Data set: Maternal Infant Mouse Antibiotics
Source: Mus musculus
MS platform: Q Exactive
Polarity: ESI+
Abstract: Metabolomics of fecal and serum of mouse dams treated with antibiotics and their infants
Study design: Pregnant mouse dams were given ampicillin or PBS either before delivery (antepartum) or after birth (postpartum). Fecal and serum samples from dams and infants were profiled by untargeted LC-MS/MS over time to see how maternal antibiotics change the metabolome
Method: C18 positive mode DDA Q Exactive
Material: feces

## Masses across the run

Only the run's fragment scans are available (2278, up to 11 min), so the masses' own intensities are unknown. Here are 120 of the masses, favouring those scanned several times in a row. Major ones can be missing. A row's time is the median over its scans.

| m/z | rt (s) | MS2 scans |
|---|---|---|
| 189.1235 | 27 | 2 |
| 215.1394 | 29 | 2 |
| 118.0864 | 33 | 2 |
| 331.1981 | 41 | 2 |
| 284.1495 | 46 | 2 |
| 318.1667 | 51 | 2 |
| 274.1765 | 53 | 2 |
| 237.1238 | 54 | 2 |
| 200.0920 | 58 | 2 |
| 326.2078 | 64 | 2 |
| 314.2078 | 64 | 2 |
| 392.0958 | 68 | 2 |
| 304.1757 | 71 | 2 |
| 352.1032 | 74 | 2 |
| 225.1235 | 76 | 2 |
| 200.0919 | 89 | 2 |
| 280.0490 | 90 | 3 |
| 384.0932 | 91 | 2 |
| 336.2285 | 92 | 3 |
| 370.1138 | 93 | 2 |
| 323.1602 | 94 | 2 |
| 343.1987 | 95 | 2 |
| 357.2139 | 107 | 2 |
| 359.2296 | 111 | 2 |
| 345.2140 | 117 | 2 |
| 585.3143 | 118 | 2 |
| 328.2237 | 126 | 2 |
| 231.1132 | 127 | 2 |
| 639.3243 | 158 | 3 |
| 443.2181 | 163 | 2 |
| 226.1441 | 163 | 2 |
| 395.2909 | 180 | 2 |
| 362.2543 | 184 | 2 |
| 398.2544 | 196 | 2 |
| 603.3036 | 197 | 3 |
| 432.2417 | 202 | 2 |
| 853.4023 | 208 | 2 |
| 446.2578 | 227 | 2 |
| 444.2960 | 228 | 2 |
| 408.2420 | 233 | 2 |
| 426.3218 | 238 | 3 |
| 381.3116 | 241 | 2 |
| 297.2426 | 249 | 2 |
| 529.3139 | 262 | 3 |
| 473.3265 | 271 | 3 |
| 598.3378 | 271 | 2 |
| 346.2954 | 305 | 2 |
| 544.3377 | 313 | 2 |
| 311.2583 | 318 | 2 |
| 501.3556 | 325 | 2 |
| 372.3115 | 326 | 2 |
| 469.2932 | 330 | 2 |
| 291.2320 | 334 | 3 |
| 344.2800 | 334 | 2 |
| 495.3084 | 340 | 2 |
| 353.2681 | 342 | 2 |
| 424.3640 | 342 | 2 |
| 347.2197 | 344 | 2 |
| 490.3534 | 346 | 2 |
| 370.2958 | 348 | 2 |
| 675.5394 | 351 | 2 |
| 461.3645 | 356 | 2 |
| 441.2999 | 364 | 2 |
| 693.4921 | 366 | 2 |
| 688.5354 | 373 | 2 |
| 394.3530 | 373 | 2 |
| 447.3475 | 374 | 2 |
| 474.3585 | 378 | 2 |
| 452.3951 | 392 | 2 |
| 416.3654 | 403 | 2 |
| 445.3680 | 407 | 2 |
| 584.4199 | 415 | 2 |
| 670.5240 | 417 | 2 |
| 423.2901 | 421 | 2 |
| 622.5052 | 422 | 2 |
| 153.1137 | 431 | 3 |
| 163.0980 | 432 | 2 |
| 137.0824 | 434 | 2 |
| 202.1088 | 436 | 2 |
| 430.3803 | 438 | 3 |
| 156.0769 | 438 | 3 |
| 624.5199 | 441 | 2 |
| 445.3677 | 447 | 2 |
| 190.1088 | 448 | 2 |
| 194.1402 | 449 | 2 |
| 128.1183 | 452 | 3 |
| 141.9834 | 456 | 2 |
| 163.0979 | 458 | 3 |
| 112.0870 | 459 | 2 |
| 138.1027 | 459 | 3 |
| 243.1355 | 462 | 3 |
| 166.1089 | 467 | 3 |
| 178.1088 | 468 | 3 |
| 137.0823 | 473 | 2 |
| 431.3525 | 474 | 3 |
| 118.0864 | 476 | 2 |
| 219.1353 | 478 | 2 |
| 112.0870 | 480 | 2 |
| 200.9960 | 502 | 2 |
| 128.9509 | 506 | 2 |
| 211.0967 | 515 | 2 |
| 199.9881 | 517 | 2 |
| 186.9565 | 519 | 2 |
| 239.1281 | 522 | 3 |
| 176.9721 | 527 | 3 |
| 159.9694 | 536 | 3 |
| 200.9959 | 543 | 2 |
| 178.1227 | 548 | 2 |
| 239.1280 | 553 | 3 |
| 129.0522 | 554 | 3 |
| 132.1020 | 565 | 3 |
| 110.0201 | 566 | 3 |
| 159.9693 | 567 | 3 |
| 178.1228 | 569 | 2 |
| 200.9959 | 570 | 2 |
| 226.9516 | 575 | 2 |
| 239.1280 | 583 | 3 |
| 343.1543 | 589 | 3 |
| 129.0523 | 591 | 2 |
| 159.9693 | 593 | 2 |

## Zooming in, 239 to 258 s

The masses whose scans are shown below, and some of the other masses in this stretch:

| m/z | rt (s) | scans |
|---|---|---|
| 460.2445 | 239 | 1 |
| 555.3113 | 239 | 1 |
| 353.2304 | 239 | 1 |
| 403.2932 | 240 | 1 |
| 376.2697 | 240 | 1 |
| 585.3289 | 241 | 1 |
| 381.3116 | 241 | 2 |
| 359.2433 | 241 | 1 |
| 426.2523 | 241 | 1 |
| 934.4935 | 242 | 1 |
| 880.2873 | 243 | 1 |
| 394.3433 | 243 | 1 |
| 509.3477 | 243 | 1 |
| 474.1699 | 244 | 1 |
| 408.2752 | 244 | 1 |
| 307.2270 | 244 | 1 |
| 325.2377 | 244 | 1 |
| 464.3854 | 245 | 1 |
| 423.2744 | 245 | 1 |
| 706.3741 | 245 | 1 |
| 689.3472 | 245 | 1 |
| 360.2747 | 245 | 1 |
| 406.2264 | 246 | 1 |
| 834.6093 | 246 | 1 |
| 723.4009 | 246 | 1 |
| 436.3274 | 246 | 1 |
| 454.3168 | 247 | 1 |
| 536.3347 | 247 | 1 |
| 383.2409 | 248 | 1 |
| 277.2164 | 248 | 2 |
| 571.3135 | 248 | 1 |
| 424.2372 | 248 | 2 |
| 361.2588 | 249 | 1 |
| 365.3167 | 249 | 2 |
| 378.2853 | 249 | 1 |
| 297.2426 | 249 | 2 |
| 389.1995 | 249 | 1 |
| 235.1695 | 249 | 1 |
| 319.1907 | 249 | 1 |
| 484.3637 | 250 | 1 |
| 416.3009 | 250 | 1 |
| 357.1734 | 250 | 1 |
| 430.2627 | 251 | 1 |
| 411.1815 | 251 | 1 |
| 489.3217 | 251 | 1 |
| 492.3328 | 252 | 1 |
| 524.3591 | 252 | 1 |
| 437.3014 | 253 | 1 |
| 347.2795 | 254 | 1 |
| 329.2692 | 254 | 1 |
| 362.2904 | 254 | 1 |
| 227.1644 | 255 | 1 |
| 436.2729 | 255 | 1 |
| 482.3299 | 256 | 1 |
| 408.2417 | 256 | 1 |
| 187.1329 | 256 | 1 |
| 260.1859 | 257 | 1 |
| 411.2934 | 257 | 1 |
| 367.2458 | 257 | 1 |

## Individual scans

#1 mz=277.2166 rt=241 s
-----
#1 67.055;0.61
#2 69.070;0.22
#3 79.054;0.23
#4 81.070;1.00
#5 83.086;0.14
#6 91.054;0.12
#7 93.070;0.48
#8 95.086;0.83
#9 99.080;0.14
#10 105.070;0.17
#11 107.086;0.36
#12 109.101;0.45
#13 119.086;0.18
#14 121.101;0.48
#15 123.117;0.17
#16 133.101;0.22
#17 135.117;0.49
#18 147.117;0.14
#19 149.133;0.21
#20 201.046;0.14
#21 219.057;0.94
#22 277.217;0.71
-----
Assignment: Composition C18H29O2+; not identified further. (p = 1.00).
Peaks: 277.217 precursor; 149.133 C11H17+; 147.117 C11H15+; 135.117 C10H15+; 133.101 C10H13+; 123.117 C9H15+; 119.086 C9H11+; 109.101 C8H13+; 107.086 C8H11+; 105.070 C8H9+; 99.080 C6H11O+; 95.086 C7H11+; 93.070 C7H9+; 91.054 C7H7+; 83.086 C6H11+; 81.070 C6H9+; 79.054 C6H7+; 69.070 C5H9+; 67.055 C5H7+

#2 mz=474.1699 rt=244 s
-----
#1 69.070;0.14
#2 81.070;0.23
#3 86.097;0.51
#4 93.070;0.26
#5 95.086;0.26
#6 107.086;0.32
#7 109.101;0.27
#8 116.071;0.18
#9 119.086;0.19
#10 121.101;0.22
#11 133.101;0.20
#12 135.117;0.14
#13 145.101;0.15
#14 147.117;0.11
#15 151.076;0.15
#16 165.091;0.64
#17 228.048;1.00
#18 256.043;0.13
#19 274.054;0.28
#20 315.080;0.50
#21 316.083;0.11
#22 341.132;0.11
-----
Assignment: Tentative formulas, best first: C23H28N3O6S+ 0.55. If right, neutral C23H27N3O6S, [M+H]+. Under C23H28N3O6S+: peaks explained: 341.132 C19H21N2O2S+, 315.080 C16H15N2O3S+, 274.054 C14H12NO3S+, 256.043 C14H10NO2S+, 228.048 C13H10NOS+, 165.091 C10H13O2+, 151.076 C9H11O2+, 147.117 C11H15+, 145.101 C11H13+, 135.117 C10H15+, 133.101 C10H13+, 119.086 C9H11+, 116.071 C5H10NO2+, 109.101 C8H13+, 107.086 C8H11+, 95.086 C7H11+, 93.070 C7H9+, 86.097 C5H12N+, 81.070 C6H9+, 69.070 C5H9+. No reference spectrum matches.

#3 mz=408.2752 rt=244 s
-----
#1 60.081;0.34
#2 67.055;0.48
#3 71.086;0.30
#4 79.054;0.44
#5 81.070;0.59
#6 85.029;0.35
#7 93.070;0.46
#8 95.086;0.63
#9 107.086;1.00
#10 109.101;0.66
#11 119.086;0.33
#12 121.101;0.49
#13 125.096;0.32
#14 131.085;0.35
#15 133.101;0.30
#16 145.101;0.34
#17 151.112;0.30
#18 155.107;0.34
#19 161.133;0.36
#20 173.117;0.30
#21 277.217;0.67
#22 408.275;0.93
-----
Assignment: Composition C23H38NO5+; not identified further. (p = 0.99).
Peaks: 408.275 precursor; 277.217 C18H29O2+; 173.117 C9H17O3+; 161.133 C12H17+; 155.107 C9H15O2+; 151.112 C10H15O+; 145.101 C11H13+; 133.101 C10H13+; 131.085 C10H11+; 125.096 C8H13O+; 119.086 C9H11+; 109.101 C8H13+; 107.086 C8H11+; 95.086 C7H11+; 93.070 C7H9+; 85.029 C4H5O2+; 81.070 C6H9+; 79.054 C6H7+; 71.086 C5H11+; 67.055 C5H7+; 60.081 C3H10N+

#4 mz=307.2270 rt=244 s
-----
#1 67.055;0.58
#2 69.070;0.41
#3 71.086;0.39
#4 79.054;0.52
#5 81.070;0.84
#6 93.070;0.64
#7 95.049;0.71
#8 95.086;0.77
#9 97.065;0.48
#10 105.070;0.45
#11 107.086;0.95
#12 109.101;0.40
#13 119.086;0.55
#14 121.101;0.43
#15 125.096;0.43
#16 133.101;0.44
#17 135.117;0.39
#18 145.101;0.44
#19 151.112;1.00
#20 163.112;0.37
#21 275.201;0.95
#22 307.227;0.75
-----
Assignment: Composition C19H31O3+; not identified further. (p = 1.00).
Peaks: 307.227 precursor; 275.201 C18H27O2+ (loss of CH4O); 163.112 C11H15O+; 151.112 C10H15O+; 145.101 C11H13+; 135.117 C10H15+; 133.101 C10H13+; 125.096 C8H13O+; 119.086 C9H11+; 109.101 C8H13+; 107.086 C8H11+; 105.070 C8H9+; 97.065 C6H9O+; 95.086 C7H11+; 95.049 C6H7O+; 93.070 C7H9+; 81.070 C6H9+; 79.054 C6H7+; 71.086 C5H11+; 69.070 C5H9+; 67.055 C5H7+

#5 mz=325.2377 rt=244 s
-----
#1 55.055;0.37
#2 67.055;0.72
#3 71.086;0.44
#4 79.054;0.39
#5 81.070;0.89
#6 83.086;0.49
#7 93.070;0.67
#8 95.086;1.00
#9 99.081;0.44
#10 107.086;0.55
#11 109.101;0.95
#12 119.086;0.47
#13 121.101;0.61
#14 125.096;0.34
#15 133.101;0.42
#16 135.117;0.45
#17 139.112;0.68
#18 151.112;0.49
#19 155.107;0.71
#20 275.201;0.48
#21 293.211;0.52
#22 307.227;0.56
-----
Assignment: Level 3: related to FA 18:3;O, with +CH2O (+30.0106 Da). 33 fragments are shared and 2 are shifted. So [M+H]+ of C19H32O4. The link is tentative.
Peaks: 307.227 C19H31O3+ (loss of H2O); 155.107 C9H15O2+; 151.112 C10H15O+; 139.112 C9H15O+; 135.117 C10H15+; 133.101 C10H13+; 125.096 C8H13O+; 119.086 C9H11+; 109.101 C8H13+; 107.086 C8H11+; 99.081 C6H11O+; 95.086 C7H11+; 93.070 C7H9+; 83.086 C6H11+; 81.070 C6H9+; 79.054 C6H7+; 71.086 C5H11+; 67.055 C5H7+; 55.055 C4H7+

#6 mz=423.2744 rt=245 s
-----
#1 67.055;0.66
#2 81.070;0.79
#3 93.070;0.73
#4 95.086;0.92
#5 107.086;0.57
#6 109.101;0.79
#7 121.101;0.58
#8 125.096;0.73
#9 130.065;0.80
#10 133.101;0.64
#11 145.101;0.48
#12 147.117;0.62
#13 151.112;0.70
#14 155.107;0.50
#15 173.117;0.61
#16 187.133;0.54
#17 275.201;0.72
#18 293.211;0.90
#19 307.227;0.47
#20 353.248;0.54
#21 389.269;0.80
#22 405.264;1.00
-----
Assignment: Best ion formula, uncertain: C24H39O6+. (p = 0.69).
Peaks: 405.264 C24H37O5+ (loss of H2O); 307.227 C19H31O3+; 293.211 C18H29O3+; 275.201 C18H27O2+; 187.133 C10H19O3+; 173.117 C9H17O3+; 155.107 C9H15O2+; 151.112 C10H15O+; 147.117 C11H15+; 145.101 C11H13+; 133.101 C10H13+; 125.096 C8H13O+; 109.101 C8H13+; 107.086 C8H11+; 95.086 C7H11+; 93.070 C7H9+; 81.070 C6H9+; 67.055 C5H7+

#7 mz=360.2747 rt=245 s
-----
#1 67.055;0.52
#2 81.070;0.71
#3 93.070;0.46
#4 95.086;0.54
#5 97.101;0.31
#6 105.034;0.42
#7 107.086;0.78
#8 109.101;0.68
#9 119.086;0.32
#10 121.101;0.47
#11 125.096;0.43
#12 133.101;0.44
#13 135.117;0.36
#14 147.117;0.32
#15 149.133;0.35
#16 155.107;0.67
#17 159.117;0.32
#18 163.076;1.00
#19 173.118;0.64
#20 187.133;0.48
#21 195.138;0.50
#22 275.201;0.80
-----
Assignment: Composition C19H38NO5+; not identified further. (p = 0.94).
Peaks: 275.201 C18H27O2+; 195.138 C12H19O2+; 187.133 C10H19O3+; 173.118 C9H17O3+; 163.076 C10H11O2+; 159.117 C12H15+; 155.107 C9H15O2+; 149.133 C11H17+; 147.117 C11H15+; 135.117 C10H15+; 133.101 C10H13+; 125.096 C8H13O+; 119.086 C9H11+; 109.101 C8H13+; 107.086 C8H11+; 105.034 C7H5O+; 97.101 C7H13+; 95.086 C7H11+; 93.070 C7H9+; 81.070 C6H9+; 67.055 C5H7+

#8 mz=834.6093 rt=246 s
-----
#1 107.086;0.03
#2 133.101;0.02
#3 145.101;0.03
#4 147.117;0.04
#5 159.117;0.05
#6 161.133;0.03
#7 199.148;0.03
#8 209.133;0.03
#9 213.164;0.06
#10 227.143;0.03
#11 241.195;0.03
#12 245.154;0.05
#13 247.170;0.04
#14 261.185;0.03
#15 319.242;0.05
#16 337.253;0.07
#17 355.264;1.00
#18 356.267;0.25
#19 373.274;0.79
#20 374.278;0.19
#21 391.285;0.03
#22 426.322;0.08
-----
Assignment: Composition C48H84NO10+; not identified further. (p = 0.95).
Peaks: 426.322 C24H44NO5+; 373.274 C24H37O3+; 355.264 C24H35O2+; 337.253 C24H33O+; 319.242 C24H31+; 245.154 C16H21O2+; 213.164 C16H21+; 159.117 C12H15+

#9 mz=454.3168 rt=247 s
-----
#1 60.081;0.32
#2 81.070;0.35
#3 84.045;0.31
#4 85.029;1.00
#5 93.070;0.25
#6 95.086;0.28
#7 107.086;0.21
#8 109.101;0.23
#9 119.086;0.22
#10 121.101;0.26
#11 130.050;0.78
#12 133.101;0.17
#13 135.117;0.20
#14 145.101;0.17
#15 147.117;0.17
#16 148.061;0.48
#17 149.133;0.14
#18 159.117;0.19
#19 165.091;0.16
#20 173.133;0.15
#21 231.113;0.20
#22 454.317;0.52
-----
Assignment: Lipid: CAR 18:3;O2 (C25H43NO6, [M+H]+). Only the carbons, unsaturation and extra oxygens of the chain are known.
Peaks: 454.317 precursor; 173.133 C13H17+; 165.091 C10H13O2+; 159.117 C12H15+; 149.133 C11H17+; 148.061 C5H10NO4+; 147.117 C11H15+; 145.101 C11H13+; 135.117 C10H15+; 133.101 C10H13+; 130.050 C5H8NO3+; 119.086 C9H11+; 109.101 C8H13+; 107.086 C8H11+; 95.086 C7H11+; 93.070 C7H9+; 85.029 C4H5O2+; 84.045 C4H6NO+; 81.070 C6H9+; 60.081 C3H10N+

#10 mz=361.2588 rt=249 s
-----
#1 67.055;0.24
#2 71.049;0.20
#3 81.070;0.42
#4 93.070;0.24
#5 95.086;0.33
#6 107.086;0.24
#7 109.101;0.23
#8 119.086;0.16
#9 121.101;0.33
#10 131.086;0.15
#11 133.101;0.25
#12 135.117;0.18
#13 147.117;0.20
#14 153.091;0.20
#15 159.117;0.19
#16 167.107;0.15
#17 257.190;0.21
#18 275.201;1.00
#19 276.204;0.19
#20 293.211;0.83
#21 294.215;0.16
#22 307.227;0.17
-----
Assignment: Tentatively the lipid FA 18:1;O4 methyl ester (C19H36O6, [M+H]+). (p = 0.58).
Peaks: 307.227 C19H31O3+ (loss of 3 H2O); 293.211 C18H29O3+; 275.201 C18H27O2+; 257.190 C18H25O+; 167.107 C10H15O2+; 159.117 C12H15+; 153.091 C9H13O2+; 147.117 C11H15+; 135.117 C10H15+; 133.101 C10H13+; 131.086 C10H11+; 119.086 C9H11+; 109.101 C8H13+; 107.086 C8H11+; 95.086 C7H11+; 93.070 C7H9+; 81.070 C6H9+; 71.049 C4H7O+; 67.055 C5H7+

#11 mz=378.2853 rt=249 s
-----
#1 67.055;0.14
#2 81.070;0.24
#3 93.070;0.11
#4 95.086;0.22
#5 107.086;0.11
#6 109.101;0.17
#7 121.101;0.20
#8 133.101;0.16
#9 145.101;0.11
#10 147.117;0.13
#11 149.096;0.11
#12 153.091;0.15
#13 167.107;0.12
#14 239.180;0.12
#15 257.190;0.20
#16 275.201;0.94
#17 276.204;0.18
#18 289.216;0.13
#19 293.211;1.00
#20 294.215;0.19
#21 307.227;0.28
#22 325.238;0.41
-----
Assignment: Elutes with scan 10, and the two masses fit one molecule, C19H36O6, as [M+H]+ there and [M+NH4]+ here. The ion is then C19H40NO6+.
Peaks: 325.238 C19H33O4+ (loss of 2 H2O + NH3); 307.227 C19H31O3+; 293.211 C18H29O3+; 289.216 C19H29O2+; 275.201 C18H27O2+; 167.107 C10H15O2+; 153.091 C9H13O2+; 149.096 C10H13O+; 147.117 C11H15+; 145.101 C11H13+; 133.101 C10H13+; 109.101 C8H13+; 107.086 C8H11+; 95.086 C7H11+; 93.070 C7H9+; 81.070 C6H9+; 67.055 C5H7+

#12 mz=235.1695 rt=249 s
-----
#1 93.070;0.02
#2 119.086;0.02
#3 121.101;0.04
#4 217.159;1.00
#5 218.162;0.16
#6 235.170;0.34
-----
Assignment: Composition C15H23O2+; not identified further. (p = 1.00).
Peaks: 235.170 precursor; 217.159 C15H21O+ (loss of H2O)

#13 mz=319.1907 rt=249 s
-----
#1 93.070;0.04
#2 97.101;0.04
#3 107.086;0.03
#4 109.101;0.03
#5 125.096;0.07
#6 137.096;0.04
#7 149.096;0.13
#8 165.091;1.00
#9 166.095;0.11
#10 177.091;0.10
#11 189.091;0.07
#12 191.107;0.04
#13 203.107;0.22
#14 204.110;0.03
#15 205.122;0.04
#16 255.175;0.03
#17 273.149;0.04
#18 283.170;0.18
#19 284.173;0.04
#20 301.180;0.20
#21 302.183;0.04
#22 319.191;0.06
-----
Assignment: Composition C19H27O4+; not identified further. (p = 1.00).
Peaks: 319.191 precursor; 301.180 C19H25O3+ (loss of H2O); 283.170 C19H23O2+ (loss of 2 H2O); 205.122 C13H17O2+; 203.107 C13H15O2+; 191.107 C12H15O2+; 189.091 C12H13O2+; 177.091 C11H13O2+; 165.091 C10H13O2+; 149.096 C10H13O+; 137.096 C9H13O+; 125.096 C8H13O+; 97.101 C7H13+; 93.070 C7H9+

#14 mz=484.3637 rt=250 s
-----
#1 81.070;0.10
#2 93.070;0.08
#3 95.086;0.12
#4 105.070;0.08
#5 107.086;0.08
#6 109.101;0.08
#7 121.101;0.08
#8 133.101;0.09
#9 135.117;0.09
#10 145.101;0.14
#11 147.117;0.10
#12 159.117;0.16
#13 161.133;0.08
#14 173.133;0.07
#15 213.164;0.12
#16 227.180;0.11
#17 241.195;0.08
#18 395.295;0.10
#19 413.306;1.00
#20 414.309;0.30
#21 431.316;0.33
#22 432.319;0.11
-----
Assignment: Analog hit: trihydroxycholestanoic acid | CC(CCCC(C)C1CCC2C3C(O)CC4CC(O)CCC4(C)C3CC(O)C12C)C(=O)O | [M+NH4]+ | delta +15.9949 | +O. (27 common, 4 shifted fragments) Ion C27H50NO6+, neutral C27H46O6. Likely change: an extra oxygen (hydroxylated or oxidized form). The link is tentative.
Peaks: 431.316 C27H43O4+ (loss of 2 H2O + NH3); 413.306 C27H41O3+; 395.295 C27H39O2+; 241.195 C18H25+; 227.180 C17H23+; 213.164 C16H21+; 173.133 C13H17+; 161.133 C12H17+; 159.117 C12H15+; 147.117 C11H15+; 145.101 C11H13+; 135.117 C10H15+; 133.101 C10H13+; 109.101 C8H13+; 107.086 C8H11+; 105.070 C8H9+; 95.086 C7H11+; 93.070 C7H9+; 81.070 C6H9+

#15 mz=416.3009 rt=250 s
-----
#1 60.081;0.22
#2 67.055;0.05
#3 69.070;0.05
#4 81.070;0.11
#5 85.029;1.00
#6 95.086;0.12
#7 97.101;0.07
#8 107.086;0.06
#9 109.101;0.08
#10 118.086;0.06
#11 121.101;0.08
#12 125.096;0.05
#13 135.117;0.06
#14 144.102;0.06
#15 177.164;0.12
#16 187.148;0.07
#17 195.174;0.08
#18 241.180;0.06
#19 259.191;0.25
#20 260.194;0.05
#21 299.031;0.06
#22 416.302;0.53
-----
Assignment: Fragments are those of a acylcarnitine. Mass fits CAR 15:1;O2, C22H41NO6, as [M+H]+.
Peaks: 416.302 precursor; 259.191 C14H27O4+; 241.180 C14H25O3+; 195.174 C13H23O+; 187.148 C14H19+; 177.164 C13H21+; 144.102 C7H14NO2+; 135.117 C10H15+; 125.096 C8H13O+; 118.086 C5H12NO2+; 109.101 C8H13+; 107.086 C8H11+; 97.101 C7H13+; 95.086 C7H11+; 85.029 C4H5O2+; 81.070 C6H9+; 69.070 C5H9+; 67.055 C5H7+; 60.081 C3H10N+

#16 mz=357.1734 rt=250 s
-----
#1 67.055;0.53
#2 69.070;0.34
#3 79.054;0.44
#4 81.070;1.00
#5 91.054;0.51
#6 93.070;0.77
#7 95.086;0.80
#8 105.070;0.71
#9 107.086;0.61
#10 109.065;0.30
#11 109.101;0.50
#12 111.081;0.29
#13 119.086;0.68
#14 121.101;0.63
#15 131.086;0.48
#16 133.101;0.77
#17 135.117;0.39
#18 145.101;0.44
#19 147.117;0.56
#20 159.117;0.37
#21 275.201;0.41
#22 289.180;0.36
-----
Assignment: By mass alone: 159.117 C12H15+, 147.117 C11H15+, 145.101 C11H13+, 135.117 C10H15+, 133.101 C10H13+, 131.086 C10H11+, 119.086 C9H11+, 111.081 C7H11O+, 109.101 C8H13+, 109.065 C7H9O+, 107.086 C8H11+, 105.070 C8H9+, 95.086 C7H11+, 93.070 C7H9+, 91.054 C7H7+, 81.070 C6H9+, 79.054 C6H7+, 69.070 C5H9+, 67.055 C5H7+. Possible markers: 91.054 (benzyl or tropylium). Tentative formulas, best first: C21H26ClN2O+ 0.24. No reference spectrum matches.

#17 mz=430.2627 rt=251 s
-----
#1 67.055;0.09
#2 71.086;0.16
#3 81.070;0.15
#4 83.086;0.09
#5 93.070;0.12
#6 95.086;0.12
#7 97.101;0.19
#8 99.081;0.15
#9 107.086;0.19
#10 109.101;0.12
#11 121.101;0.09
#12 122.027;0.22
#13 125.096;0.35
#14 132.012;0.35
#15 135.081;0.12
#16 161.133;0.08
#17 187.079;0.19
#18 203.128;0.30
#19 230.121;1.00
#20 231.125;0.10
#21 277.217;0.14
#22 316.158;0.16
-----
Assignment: Level 4: C22H40NO5S+.
Peaks: 316.158 C15H26NO4S+; 277.217 C18H29O2+; 230.121 C11H20NO2S+; 203.128 C10H19O4+; 187.079 C9H15O2S+; 161.133 C12H17+; 135.081 C9H11O+; 132.012 C4H6NO2S+; 125.096 C8H13O+; 122.027 C3H8NO2S+; 109.101 C8H13+; 107.086 C8H11+; 99.081 C6H11O+; 97.101 C7H13+; 95.086 C7H11+; 93.070 C7H9+; 83.086 C6H11+; 81.070 C6H9+; 71.086 C5H11+; 67.055 C5H7+

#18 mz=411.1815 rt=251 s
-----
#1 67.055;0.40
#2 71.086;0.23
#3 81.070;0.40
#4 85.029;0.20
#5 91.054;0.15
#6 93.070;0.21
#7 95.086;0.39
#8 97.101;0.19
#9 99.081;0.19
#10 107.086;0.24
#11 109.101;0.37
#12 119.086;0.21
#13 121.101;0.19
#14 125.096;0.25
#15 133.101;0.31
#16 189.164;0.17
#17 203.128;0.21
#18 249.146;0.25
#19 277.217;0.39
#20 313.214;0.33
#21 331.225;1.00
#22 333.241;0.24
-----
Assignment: Precursor loses SO3 to 331.225. By mass alone: 133.101 C10H13+, 125.096 C8H13O+, 119.086 C9H11+, 109.101 C8H13+, 107.086 C8H11+, 99.081 C6H11O+, 97.101 C7H13+, 95.086 C7H11+, 93.070 C7H9+, 91.054 C7H7+, 85.029 C4H5O2+, 81.070 C6H9+, 71.086 C5H11+, 67.055 C5H7+. Possible markers: 91.054 (benzyl or tropylium). Formula: undetermined. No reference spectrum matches.

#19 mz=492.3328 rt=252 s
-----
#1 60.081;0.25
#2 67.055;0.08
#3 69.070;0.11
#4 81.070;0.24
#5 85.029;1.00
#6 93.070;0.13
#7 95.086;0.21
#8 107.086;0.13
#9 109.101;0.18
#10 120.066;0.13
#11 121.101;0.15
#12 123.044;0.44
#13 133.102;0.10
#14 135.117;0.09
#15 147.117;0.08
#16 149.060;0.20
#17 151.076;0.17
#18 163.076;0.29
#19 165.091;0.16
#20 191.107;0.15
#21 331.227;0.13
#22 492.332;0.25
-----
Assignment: Ion C28H46NO6+, likely [M+H]+ of C28H45NO6; structure open. (p = 0.85).
Candidates for C28H45NO6 [M+H]+, with the chance of each: C[N+](C)(C)CC(CC(=O)[O-])OC(=O)CCCCCC=CCCCCCCCc1cc(O)cc(O)c1 (in silico) 18%; not listed 82%
Peaks: 492.332 precursor; 331.227 C21H31O3+; 191.107 C12H15O2+; 165.091 C10H13O2+; 163.076 C10H11O2+; 151.076 C9H11O2+; 149.060 C9H9O2+; 147.117 C11H15+; 135.117 C10H15+; 133.102 C10H13+; 123.044 C7H7O2+; 120.066 C4H10NO3+; 109.101 C8H13+; 107.086 C8H11+; 95.086 C7H11+; 93.070 C7H9+; 85.029 C4H5O2+; 81.070 C6H9+; 69.070 C5H9+; 67.055 C5H7+; 60.081 C3H10N+

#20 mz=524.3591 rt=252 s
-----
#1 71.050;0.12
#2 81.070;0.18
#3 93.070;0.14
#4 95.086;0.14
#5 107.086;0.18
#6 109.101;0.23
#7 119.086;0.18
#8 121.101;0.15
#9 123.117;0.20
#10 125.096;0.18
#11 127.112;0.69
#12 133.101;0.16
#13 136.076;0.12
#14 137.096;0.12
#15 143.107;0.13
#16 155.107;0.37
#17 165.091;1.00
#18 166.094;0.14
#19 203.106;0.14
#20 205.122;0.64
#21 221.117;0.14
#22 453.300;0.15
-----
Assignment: Ion C29H50NO7+, likely [M+NH4]+ of C29H46O7; structure open. (p = 0.99). Likely class: Prenol lipids.
Peaks: 453.300 C29H41O4+; 221.117 C13H17O3+; 205.122 C13H17O2+; 203.106 C13H15O2+; 165.091 C10H13O2+; 155.107 C9H15O2+; 143.107 C8H15O2+; 137.096 C9H13O+; 133.101 C10H13+; 127.112 C8H15O+; 125.096 C8H13O+; 123.117 C9H15+; 119.086 C9H11+; 109.101 C8H13+; 107.086 C8H11+; 95.086 C7H11+; 93.070 C7H9+; 81.070 C6H9+; 71.050 C4H7O+

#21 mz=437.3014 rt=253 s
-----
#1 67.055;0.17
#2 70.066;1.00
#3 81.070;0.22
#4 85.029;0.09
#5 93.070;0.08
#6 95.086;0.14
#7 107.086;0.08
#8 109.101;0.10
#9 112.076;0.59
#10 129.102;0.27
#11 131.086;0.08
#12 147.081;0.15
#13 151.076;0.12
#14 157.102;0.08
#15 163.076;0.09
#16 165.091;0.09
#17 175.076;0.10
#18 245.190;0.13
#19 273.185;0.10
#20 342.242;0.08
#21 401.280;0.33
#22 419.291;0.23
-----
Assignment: Best ion formula, uncertain: C24H41N2O5+. (p = 0.64).
Peaks: 419.291 C24H39N2O4+ (loss of H2O); 401.280 C24H37N2O3+ (loss of 2 H2O); 342.242 C22H32NO2+; 273.185 C18H25O2+; 245.190 C17H25O+; 175.076 C11H11O2+; 165.091 C10H13O2+; 163.076 C10H11O2+; 157.102 C12H13+; 151.076 C9H11O2+; 147.081 C10H11O+; 131.086 C10H11+; 129.102 C6H13N2O+; 112.076 C6H10NO+; 109.101 C8H13+; 107.086 C8H11+; 95.086 C7H11+; 93.070 C7H9+; 85.029 C4H5O2+; 81.070 C6H9+; 70.066 C4H8N+; 67.055 C5H7+

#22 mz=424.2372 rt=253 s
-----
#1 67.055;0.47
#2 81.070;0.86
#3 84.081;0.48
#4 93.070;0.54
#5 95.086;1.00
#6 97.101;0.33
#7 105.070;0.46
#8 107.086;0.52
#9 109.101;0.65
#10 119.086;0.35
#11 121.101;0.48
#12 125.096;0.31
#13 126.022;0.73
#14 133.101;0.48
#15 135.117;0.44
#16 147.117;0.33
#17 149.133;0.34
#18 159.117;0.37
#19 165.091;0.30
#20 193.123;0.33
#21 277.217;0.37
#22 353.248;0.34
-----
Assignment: The ion is best explained as C19H38NO7S+.
Peaks: 277.217 C18H29O2+; 193.123 C12H17O2+; 165.091 C10H13O2+; 159.117 C12H15+; 149.133 C11H17+; 147.117 C11H15+; 135.117 C10H15+; 133.101 C10H13+; 125.096 C8H13O+; 119.086 C9H11+; 109.101 C8H13+; 107.086 C8H11+; 105.070 C8H9+; 97.101 C7H13+; 95.086 C7H11+; 93.070 C7H9+; 81.070 C6H9+; 67.055 C5H7+

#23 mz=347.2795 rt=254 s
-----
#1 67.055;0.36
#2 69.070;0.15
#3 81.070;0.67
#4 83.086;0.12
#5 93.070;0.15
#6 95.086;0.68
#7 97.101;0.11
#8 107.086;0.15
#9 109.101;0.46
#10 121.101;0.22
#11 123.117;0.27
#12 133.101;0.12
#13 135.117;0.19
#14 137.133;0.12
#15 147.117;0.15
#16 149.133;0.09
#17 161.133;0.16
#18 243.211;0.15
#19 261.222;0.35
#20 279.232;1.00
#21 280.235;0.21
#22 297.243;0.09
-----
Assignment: Ion C19H39O5+, likely [M+H]+ of C19H38O5; structure open. (p = 0.99).
Candidates for C19H38O5 [M+H]+, with the chance of each: methyl 9,10,18-trihydroxyoctadecanoate, COC(=O)CCCCCCCC(O)C(O)CCCCCCCCO 4%; 9,18-dihydroxy-10-methoxyoctadecanoic acid, COC(CCCCCCCCO)C(O)CCCCCCCC(=O)O 4%; 10,18-dihydroxy-9-methoxyoctadecanoic acid, COC(CCCCCCCC(=O)O)C(O)CCCCCCCCO 4%; not listed 88%
Peaks: 297.243 C18H33O3+; 279.232 C18H31O2+; 261.222 C18H29O+; 243.211 C18H27+; 161.133 C12H17+; 149.133 C11H17+; 147.117 C11H15+; 137.133 C10H17+; 135.117 C10H15+; 133.101 C10H13+; 123.117 C9H15+; 109.101 C8H13+; 107.086 C8H11+; 97.101 C7H13+; 95.086 C7H11+; 93.070 C7H9+; 83.086 C6H11+; 81.070 C6H9+; 69.070 C5H9+; 67.055 C5H7+

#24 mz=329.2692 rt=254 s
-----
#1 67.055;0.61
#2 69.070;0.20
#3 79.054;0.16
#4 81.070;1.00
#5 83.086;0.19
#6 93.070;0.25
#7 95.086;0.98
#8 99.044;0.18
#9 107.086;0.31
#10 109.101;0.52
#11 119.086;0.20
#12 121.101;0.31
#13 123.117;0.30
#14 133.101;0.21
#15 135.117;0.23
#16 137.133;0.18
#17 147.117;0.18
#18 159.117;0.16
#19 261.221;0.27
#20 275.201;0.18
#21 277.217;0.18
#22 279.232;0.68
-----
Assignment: Appears at about the same time as scan 23, and the two masses fit one molecule, C19H38O5, as [M+H]+ there and [M+H-H2O]+ here. So this ion is probably C19H37O4+.
Peaks: 279.232 C18H31O2+; 261.221 C18H29O+; 159.117 C12H15+; 147.117 C11H15+; 137.133 C10H17+; 135.117 C10H15+; 133.101 C10H13+; 123.117 C9H15+; 119.086 C9H11+; 109.101 C8H13+; 107.086 C8H11+; 95.086 C7H11+; 93.070 C7H9+; 83.086 C6H11+; 81.070 C6H9+; 79.054 C6H7+; 69.070 C5H9+; 67.055 C5H7+

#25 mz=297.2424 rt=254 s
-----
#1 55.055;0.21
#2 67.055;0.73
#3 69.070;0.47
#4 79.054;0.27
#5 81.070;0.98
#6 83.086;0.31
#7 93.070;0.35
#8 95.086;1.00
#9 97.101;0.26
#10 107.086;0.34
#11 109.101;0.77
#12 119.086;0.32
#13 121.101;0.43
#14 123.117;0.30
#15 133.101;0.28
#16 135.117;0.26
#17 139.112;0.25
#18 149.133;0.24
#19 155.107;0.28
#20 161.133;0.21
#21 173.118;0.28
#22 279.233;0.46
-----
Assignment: Tentatively the lipid FA 18:1;O2 (C18H34O4, [M+H-H2O]+). (p = 0.54).
Peaks: 173.118 C9H17O3+; 161.133 C12H17+; 155.107 C9H15O2+; 149.133 C11H17+; 139.112 C9H15O+; 135.117 C10H15+; 133.101 C10H13+; 123.117 C9H15+; 119.086 C9H11+; 109.101 C8H13+; 107.086 C8H11+; 97.101 C7H13+; 95.086 C7H11+; 93.070 C7H9+; 83.086 C6H11+; 81.070 C6H9+; 79.054 C6H7+; 69.070 C5H9+; 67.055 C5H7+; 55.055 C4H7+

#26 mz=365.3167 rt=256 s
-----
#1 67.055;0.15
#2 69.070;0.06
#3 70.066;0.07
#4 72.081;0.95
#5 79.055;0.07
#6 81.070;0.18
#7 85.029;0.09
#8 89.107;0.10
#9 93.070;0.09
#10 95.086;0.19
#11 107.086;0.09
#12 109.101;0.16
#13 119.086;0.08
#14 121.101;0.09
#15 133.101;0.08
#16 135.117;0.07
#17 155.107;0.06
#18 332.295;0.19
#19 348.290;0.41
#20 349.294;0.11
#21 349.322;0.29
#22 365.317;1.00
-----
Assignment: Tentatively the lipid FA 18:3;O amide of putrescine (C22H40N2O2, [M+H]+). (p = 0.81).
Peaks: 365.317 precursor; 348.290 C22H38NO2+ (loss of NH3); 155.107 C9H15O2+; 135.117 C10H15+; 133.101 C10H13+; 119.086 C9H11+; 109.101 C8H13+; 107.086 C8H11+; 95.086 C7H11+; 93.070 C7H9+; 89.107 C4H13N2+; 85.029 C4H5O2+; 81.070 C6H9+; 79.055 C6H7+; 72.081 C4H10N+; 70.066 C4H8N+; 69.070 C5H9+; 67.055 C5H7+

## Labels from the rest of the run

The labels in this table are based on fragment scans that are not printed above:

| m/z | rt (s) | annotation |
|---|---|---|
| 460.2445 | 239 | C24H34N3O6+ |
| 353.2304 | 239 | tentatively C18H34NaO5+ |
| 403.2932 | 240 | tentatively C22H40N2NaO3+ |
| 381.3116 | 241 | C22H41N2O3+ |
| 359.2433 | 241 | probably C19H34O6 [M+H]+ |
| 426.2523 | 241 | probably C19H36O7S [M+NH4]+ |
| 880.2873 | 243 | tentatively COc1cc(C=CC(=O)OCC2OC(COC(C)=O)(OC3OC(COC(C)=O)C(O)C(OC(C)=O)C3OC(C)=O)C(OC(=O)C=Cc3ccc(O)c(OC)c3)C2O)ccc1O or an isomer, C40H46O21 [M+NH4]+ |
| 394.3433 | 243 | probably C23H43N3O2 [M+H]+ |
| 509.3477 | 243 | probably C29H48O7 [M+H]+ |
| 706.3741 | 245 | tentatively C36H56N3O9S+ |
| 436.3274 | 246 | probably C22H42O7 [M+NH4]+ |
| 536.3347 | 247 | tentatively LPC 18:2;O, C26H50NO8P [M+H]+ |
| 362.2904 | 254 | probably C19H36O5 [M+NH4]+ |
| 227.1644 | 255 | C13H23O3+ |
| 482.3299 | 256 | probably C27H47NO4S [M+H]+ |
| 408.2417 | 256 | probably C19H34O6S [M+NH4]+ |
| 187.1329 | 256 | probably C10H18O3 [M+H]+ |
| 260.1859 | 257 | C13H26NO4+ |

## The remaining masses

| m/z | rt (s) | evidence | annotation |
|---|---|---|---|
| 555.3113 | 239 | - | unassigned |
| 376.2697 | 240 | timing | probably [M+NH4]+ of the molecule that gives 359.2433 (C19H34O6) |
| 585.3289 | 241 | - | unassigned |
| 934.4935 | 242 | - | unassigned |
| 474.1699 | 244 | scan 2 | unassigned |
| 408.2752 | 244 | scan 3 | C23H38NO5+ |
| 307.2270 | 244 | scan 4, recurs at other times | C19H31O3+ (perhaps background, or a peak's tail) |
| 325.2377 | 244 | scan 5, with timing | probably [M+H-2H2O]+ of the molecule that gives 361.2588 (tentatively FA 18:1;O4 methyl ester) |
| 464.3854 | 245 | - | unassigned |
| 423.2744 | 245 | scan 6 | tentatively C24H39O6+ |
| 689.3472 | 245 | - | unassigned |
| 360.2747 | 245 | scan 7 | C19H38NO5+ |
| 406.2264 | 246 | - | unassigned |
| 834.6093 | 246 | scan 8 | C48H84NO10+ |
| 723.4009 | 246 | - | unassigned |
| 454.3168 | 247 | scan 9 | CAR 18:3;O2, C25H43NO6 [M+H]+ |
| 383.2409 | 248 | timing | probably [M+Na]+ of the molecule that gives 361.2588 (tentatively FA 18:1;O4 methyl ester) |
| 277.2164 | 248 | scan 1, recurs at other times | C18H29O2+ (perhaps background, or a peak's tail) |
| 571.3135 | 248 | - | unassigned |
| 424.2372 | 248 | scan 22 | C19H38NO7S+ |
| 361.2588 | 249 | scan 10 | tentatively FA 18:1;O4 methyl ester, C19H36O6 [M+H]+ |
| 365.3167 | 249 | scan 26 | tentatively FA 18:3;O amide of putrescine, C22H40N2O2 [M+H]+ |
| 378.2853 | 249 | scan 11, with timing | probably [M+NH4]+ of the molecule that gives 361.2588 (tentatively FA 18:1;O4 methyl ester) |
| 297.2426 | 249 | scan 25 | tentatively FA 18:1;O2, C18H34O4 [M+H-H2O]+ |
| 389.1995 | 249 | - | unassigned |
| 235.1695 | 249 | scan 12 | C15H23O2+ |
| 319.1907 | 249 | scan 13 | C19H27O4+ |
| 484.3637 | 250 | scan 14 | probably C27H46O6 [M+NH4]+ |
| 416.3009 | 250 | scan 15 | CAR 15:1;O2, C22H41NO6 [M+H]+ |
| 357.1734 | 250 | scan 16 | unassigned |
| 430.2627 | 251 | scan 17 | C22H40NO5S+ |
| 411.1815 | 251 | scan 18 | unassigned |
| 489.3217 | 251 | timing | probably [M+H-H2O]+ of the molecule that gives 524.3591 (C29H46O7) |
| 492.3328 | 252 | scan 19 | probably C28H45NO6 [M+H]+ |
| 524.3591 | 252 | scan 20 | probably C29H46O7 [M+NH4]+ |
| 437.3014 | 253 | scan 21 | tentatively C24H41N2O5+ |
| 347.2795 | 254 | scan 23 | probably C19H38O5 [M+H]+ |
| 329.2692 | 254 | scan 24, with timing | probably [M+H-H2O]+ of the molecule that gives 347.2795 (C19H38O5) |
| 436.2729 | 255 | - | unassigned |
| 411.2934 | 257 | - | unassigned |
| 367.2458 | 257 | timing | probably [M+Na]+ of the molecule that gives 362.2904 (C19H36O5) |

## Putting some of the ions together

- At 241 s, 2 masses probably come from one molecule, C19H34O6: 359.2433 [M+H]+ and 376.2697 [M+NH4]+.
- At 249 s, 4 masses probably come from one molecule, tentatively FA 18:1;O4 methyl ester (C19H36O6): 361.2588 [M+H]+, 383.2409 [M+Na]+, 378.2853 [M+NH4]+ and 325.2377 [M+H-2H2O]+.
- At 252 s, 2 masses probably come from one molecule, C29H46O7: 524.3591 [M+NH4]+ and 489.3217 [M+H-H2O]+.
- At 254 s, 2 masses probably come from one molecule, C19H38O5: 347.2795 [M+H]+ and 329.2692 [M+H-H2O]+.
- At 254 s, 2 masses probably come from one molecule, C19H36O5: 362.2904 [M+NH4]+ and 367.2458 [M+Na]+.